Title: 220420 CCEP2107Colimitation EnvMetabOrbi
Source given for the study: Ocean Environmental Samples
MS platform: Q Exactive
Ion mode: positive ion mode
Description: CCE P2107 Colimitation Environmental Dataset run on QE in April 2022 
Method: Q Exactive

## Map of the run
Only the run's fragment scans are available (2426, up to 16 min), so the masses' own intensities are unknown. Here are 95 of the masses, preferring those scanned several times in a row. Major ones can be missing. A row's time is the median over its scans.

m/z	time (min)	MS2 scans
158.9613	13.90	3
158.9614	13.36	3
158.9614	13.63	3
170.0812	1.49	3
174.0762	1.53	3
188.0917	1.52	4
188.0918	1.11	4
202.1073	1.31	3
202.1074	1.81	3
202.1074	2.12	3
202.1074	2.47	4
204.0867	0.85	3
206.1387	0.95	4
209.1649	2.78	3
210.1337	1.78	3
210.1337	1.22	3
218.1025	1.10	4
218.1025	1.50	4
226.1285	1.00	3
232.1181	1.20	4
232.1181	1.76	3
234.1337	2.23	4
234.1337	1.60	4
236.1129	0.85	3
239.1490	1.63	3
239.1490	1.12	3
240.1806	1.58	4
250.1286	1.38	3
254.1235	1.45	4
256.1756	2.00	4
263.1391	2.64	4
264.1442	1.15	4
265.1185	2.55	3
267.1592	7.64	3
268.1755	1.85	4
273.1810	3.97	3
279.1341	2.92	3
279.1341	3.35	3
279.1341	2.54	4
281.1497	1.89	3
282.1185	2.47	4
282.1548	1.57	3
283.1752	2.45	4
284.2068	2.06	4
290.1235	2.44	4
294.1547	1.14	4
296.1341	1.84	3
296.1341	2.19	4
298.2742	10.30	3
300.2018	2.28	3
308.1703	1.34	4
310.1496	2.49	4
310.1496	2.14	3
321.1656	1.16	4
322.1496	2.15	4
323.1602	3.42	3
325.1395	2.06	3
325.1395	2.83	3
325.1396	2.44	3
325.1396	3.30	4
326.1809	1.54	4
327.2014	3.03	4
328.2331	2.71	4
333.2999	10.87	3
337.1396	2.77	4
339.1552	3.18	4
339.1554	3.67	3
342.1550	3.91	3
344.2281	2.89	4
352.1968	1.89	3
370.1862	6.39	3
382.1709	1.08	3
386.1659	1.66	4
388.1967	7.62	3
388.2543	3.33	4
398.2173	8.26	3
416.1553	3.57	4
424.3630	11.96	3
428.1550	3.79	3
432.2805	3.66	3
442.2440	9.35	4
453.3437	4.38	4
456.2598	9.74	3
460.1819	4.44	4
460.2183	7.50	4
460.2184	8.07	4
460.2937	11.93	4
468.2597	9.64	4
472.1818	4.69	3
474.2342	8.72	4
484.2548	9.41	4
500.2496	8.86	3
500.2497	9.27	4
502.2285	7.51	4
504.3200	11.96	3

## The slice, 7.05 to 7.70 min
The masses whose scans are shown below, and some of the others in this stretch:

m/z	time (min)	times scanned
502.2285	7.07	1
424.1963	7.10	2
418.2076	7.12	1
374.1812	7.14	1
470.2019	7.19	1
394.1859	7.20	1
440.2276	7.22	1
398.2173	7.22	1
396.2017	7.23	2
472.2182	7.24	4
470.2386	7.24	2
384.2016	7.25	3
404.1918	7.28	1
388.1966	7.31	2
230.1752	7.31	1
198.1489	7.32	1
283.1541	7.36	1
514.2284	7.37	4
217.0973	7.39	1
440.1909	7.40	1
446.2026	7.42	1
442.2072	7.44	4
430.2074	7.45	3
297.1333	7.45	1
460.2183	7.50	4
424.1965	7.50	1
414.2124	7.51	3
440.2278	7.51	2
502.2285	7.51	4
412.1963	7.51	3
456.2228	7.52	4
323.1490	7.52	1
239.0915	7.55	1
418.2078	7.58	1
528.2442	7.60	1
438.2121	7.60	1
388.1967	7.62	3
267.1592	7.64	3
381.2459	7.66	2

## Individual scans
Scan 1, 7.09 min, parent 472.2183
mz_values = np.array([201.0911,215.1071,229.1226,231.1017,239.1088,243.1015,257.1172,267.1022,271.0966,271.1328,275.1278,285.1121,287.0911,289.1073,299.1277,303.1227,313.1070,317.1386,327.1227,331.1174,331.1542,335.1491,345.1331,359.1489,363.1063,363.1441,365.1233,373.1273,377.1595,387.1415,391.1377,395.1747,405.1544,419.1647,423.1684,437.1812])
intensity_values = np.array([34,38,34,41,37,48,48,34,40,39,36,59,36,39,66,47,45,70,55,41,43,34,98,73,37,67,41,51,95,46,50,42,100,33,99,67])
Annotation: Fragments: 405.1544 C21H25O8+, 377.1595 C20H25O7+, 359.1489 C20H23O6+, 345.1331 C19H21O6+. C22H34NO10+; most likely C22H30O10 as [M+NH4]+. No structure assigned. (p = 0.97)

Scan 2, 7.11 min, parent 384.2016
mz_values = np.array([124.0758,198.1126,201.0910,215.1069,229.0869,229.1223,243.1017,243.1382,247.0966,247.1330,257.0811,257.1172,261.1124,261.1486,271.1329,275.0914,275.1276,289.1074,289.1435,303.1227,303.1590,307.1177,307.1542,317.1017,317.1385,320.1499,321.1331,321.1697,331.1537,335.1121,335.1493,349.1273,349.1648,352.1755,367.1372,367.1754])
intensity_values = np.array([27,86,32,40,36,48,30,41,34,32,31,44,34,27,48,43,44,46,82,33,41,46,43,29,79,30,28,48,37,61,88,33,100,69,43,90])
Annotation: The ion is C19H30NO7+. (p = 1.00)

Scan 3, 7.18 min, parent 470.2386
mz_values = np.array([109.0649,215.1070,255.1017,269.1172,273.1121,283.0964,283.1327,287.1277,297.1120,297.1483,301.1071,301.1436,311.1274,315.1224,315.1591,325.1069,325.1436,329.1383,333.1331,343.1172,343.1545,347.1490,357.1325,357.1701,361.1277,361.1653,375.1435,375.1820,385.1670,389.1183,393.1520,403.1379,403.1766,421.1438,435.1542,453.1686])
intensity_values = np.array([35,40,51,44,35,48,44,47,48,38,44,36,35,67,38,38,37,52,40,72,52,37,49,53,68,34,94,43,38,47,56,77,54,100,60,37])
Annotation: C23H36NO9+; most likely C23H32O9 as [M+NH4]+. No structure assigned. Some main peaks are unassigned, so the spectrum may be mixed.

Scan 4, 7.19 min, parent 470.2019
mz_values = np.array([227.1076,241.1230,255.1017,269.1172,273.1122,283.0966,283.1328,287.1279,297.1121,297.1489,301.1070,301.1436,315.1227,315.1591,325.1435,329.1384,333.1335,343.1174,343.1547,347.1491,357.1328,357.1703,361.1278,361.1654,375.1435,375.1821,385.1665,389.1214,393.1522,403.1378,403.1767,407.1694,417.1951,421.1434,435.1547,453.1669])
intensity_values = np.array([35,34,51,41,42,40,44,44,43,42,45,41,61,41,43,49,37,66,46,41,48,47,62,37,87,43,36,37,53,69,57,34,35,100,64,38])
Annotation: C22H32NO10+; most likely C22H28O10 as [M+NH4]+. No structure assigned. (p = 0.97)

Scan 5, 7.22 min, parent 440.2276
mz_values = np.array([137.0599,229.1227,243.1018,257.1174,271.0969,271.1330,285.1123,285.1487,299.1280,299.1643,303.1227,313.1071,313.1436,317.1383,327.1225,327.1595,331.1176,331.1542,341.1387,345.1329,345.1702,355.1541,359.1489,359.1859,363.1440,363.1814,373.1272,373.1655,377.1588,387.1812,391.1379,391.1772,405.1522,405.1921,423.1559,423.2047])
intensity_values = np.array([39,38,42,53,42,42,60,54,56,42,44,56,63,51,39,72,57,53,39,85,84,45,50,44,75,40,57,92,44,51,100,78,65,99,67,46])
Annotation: C22H34NO8+; most likely C22H30O8 as [M+NH4]+. No structure assigned. (p = 0.98)

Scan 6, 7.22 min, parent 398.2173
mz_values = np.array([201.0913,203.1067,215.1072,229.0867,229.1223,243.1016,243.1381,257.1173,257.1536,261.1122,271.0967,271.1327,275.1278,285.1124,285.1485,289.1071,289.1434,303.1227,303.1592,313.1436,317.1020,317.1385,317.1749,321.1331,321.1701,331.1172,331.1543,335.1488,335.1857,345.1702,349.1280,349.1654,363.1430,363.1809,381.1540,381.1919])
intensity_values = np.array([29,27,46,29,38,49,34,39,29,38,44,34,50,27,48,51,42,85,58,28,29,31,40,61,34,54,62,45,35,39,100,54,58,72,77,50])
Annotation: Losses from the precursor: NH3 to 381.1919, H2O + NH3 to 363.1809. Assigned product ions: 363.1809 C20H27O6+, 303.1227 C17H19O5+. C20H32NO7+; most likely C20H28O7 as [M+NH4]+. No structure assigned. (p = 0.95)

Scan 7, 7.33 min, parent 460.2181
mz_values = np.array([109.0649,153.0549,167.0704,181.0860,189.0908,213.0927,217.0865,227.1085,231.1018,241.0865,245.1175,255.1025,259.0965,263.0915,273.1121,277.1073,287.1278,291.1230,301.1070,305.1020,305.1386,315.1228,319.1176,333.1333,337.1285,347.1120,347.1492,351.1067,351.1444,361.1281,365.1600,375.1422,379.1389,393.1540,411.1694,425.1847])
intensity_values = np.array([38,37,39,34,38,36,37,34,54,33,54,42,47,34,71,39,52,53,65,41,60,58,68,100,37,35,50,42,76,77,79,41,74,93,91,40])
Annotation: C21H34NO10+; most likely C21H30O10 as [M+NH4]+. No structure assigned. (p = 0.91)

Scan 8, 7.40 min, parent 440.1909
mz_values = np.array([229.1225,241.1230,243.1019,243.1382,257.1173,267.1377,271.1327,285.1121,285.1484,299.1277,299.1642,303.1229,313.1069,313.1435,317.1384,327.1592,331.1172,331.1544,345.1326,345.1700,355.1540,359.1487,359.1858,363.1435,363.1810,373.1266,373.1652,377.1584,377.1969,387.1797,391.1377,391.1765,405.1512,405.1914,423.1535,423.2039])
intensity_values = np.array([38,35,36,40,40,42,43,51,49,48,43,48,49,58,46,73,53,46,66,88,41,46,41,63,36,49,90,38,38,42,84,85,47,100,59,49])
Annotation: C21H30NO9+; most likely C21H26O9 as [M+NH4]+. No structure assigned. (p = 0.98)

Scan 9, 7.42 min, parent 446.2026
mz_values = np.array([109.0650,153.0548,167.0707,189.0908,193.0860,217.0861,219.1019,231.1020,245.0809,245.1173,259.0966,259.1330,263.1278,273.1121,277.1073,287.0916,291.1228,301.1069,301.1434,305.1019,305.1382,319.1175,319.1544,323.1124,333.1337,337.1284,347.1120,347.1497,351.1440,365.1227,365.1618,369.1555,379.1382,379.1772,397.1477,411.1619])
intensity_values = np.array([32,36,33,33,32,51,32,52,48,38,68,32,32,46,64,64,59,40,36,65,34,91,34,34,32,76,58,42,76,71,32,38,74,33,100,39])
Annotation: Peaks explained: 351.1440 C18H23O7+, 337.1284 C17H21O7+, 319.1175 C17H19O6+. C20H32NO10+; most likely C20H28O10 as [M+NH4]+. No structure assigned. (p = 0.95)

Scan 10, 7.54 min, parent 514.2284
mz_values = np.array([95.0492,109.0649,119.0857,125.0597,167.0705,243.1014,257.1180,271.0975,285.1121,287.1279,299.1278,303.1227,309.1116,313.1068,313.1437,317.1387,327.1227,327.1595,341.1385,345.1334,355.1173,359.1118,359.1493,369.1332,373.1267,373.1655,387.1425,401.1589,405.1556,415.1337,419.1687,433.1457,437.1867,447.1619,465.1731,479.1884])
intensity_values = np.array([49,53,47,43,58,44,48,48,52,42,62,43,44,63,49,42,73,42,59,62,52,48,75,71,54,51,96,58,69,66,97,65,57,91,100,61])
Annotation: Assigned ions: 405.1556 C21H25O8+, 369.1332 C21H21O6+, 167.0705 C9H11O3+. C24H36NO11+; most likely C24H32O11 as [M+NH4]+. No structure assigned.

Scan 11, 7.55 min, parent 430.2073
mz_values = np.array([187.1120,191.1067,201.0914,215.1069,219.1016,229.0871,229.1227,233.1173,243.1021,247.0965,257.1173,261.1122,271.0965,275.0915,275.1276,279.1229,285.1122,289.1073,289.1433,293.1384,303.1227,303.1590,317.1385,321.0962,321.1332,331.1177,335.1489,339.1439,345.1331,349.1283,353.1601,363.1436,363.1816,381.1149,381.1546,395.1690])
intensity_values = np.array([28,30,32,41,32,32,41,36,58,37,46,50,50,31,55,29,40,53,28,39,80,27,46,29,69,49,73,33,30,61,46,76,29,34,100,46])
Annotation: C20H32NO9+; most likely C20H28O9 as [M+NH4]+. No structure assigned. (p = 0.98)

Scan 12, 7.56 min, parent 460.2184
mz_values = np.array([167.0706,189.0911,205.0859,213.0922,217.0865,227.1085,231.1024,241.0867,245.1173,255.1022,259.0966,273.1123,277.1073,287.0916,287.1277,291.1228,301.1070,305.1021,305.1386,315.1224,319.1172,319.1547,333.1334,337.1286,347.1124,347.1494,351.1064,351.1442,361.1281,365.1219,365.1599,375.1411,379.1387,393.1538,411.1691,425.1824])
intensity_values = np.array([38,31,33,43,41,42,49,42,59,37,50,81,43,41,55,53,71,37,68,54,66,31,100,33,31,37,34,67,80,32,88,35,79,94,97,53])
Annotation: C21H34NO10+; most likely C21H30O10 as [M+NH4]+. No structure assigned. (p = 0.90)

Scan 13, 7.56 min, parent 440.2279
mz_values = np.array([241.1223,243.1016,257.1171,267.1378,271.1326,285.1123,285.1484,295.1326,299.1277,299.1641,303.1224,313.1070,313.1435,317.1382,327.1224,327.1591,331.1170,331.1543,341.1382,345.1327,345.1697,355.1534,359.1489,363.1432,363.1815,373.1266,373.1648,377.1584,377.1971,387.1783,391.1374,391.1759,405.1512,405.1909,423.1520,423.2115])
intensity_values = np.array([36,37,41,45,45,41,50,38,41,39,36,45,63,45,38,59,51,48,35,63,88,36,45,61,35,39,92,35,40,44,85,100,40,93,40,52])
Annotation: Fragment formulas: 405.1909 C22H29O7+, 391.1759 C21H27O7+, 373.1648 C21H25O6+, 345.1697 C20H25O5+. C22H34NO8+; most likely C22H30O8 as [M+NH4]+. No structure assigned. (p = 0.99)

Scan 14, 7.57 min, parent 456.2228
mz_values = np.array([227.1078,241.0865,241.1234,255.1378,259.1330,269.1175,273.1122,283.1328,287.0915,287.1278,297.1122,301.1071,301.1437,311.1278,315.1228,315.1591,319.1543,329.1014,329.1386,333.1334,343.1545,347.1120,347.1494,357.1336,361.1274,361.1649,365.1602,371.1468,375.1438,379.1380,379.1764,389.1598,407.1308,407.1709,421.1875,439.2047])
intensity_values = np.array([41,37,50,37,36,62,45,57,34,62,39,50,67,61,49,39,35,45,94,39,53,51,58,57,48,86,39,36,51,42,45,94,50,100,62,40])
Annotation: C22H34NO9+; most likely C22H30O9 as [M+NH4]+. No structure assigned. (p = 0.99)

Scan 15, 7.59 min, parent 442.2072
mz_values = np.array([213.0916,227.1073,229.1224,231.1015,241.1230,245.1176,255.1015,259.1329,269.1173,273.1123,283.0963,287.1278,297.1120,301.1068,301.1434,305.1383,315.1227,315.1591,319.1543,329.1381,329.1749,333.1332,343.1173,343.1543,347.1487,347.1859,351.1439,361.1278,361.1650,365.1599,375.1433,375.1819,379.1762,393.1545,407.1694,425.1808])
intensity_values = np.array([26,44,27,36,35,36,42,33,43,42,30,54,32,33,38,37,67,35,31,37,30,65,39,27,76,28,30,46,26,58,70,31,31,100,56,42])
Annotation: C21H32NO9+; most likely C21H28O9 as [M+NH4]+. No structure assigned. (p = 0.98)

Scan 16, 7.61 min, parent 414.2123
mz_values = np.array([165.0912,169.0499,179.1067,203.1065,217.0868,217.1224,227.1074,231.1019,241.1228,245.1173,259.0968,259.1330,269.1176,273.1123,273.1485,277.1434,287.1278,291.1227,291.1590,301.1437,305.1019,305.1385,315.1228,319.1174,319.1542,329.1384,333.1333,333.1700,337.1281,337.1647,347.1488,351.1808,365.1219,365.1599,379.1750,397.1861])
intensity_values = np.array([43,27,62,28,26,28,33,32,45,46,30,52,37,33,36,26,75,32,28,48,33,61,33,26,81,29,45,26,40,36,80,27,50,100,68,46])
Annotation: Fragment formulas: 379.1750 C20H27O7+, 365.1599 C19H25O7+, 347.1488 C19H23O6+, 319.1542 C18H23O5+, 287.1278 C17H19O4+, 179.1067 C11H15O2+. C20H32NO8+; most likely C20H28O8 as [M+NH4]+. No structure assigned. (p = 0.97)

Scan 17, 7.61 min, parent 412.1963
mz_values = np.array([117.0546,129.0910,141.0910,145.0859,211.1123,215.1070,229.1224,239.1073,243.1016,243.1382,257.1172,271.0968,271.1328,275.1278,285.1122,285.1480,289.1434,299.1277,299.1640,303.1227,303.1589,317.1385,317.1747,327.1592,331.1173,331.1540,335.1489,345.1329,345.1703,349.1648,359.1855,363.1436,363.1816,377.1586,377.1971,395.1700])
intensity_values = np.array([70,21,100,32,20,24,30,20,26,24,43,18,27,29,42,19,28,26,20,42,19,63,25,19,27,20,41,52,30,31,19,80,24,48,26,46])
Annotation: Fragment formulas: 363.1436 C19H23O7+, 317.1385 C18H21O5+, 141.0910 C8H13O2+, 117.0546 C5H9O3+. C20H30NO8+; most likely C20H26O8 as [M+NH4]+. No structure assigned. (p = 0.92)

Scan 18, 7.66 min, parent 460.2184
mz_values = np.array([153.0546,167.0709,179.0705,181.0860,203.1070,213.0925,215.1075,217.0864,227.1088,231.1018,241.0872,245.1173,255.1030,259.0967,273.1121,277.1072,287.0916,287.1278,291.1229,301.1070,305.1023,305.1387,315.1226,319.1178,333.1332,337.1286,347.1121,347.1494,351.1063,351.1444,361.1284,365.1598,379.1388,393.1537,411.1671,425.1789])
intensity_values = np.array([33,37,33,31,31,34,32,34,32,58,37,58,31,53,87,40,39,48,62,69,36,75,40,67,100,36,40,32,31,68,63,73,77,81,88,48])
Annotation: Assigned product ions: 393.1537 C20H25O8+, 379.1388 C19H23O8+, 365.1598 C19H25O7+, 333.1332 C18H21O6+. C21H34NO10+; most likely C21H30O10 as [M+NH4]+. No structure assigned. (p = 0.90)

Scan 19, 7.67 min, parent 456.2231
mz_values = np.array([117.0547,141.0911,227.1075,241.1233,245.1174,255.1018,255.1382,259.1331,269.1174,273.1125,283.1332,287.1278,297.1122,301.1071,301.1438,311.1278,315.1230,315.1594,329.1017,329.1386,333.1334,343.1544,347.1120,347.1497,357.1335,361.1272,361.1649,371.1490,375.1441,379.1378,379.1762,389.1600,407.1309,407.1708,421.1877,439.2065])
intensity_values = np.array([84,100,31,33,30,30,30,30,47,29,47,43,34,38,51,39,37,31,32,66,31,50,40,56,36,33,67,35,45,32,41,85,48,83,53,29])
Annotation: Assigned product ions: 407.1708 C21H27O8+, 389.1600 C21H25O7+, 361.1649 C20H25O6+, 329.1386 C19H21O5+, 141.0911 C8H13O2+, 117.0547 C5H9O3+. C22H34NO9+; most likely C22H30O9 as [M+NH4]+. No structure assigned. (p = 0.97)

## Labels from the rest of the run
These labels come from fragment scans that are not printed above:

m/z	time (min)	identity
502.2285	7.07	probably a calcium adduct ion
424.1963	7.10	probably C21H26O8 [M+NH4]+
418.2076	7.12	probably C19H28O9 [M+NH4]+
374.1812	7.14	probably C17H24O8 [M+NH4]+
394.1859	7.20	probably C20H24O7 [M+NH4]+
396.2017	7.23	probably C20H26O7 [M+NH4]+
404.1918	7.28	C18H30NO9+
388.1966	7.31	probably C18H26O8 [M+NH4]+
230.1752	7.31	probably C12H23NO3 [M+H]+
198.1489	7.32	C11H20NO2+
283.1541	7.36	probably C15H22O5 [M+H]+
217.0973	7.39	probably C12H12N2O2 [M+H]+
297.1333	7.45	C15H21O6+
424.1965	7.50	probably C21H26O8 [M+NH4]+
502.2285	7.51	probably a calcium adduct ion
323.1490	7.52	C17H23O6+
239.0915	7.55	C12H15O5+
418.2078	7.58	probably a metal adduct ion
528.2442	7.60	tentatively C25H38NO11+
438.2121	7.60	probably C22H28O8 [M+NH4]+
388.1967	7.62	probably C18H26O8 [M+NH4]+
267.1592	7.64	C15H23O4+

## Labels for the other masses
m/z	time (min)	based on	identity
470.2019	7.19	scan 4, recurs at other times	probably C22H28O10 [M+NH4]+ (perhaps background, or a peak's tail)
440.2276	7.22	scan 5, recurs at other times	probably C22H30O8 [M+NH4]+ (perhaps background, or a peak's tail)
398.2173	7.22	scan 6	probably C20H28O7 [M+NH4]+
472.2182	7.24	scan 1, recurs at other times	probably C22H30O10 [M+NH4]+ (perhaps background, or a peak's tail)
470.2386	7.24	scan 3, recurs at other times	probably C23H32O9 [M+NH4]+ (the spectrum may be mixed) (perhaps background, or a peak's tail)
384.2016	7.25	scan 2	C19H30NO7+
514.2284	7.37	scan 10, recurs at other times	probably C24H32O11 [M+NH4]+ (perhaps background, or a peak's tail)
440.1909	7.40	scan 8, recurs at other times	probably C21H26O9 [M+NH4]+ (perhaps background, or a peak's tail)
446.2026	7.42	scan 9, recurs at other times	probably C20H28O10 [M+NH4]+ (perhaps background, or a peak's tail)
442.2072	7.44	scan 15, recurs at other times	probably C21H28O9 [M+NH4]+ (perhaps background, or a peak's tail)
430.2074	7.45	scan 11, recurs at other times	probably C20H28O9 [M+NH4]+ (perhaps background, or a peak's tail)
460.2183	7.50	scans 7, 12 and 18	probably C21H30O10 [M+NH4]+
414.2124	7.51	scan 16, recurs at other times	probably C20H28O8 [M+NH4]+ (perhaps background, or a peak's tail)
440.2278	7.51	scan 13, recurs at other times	probably C22H30O8 [M+NH4]+ (perhaps background, or a peak's tail)
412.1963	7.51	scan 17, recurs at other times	probably C20H26O8 [M+NH4]+ (perhaps background, or a peak's tail)
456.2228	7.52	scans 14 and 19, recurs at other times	probably C22H30O9 [M+NH4]+ (perhaps background, or a peak's tail)
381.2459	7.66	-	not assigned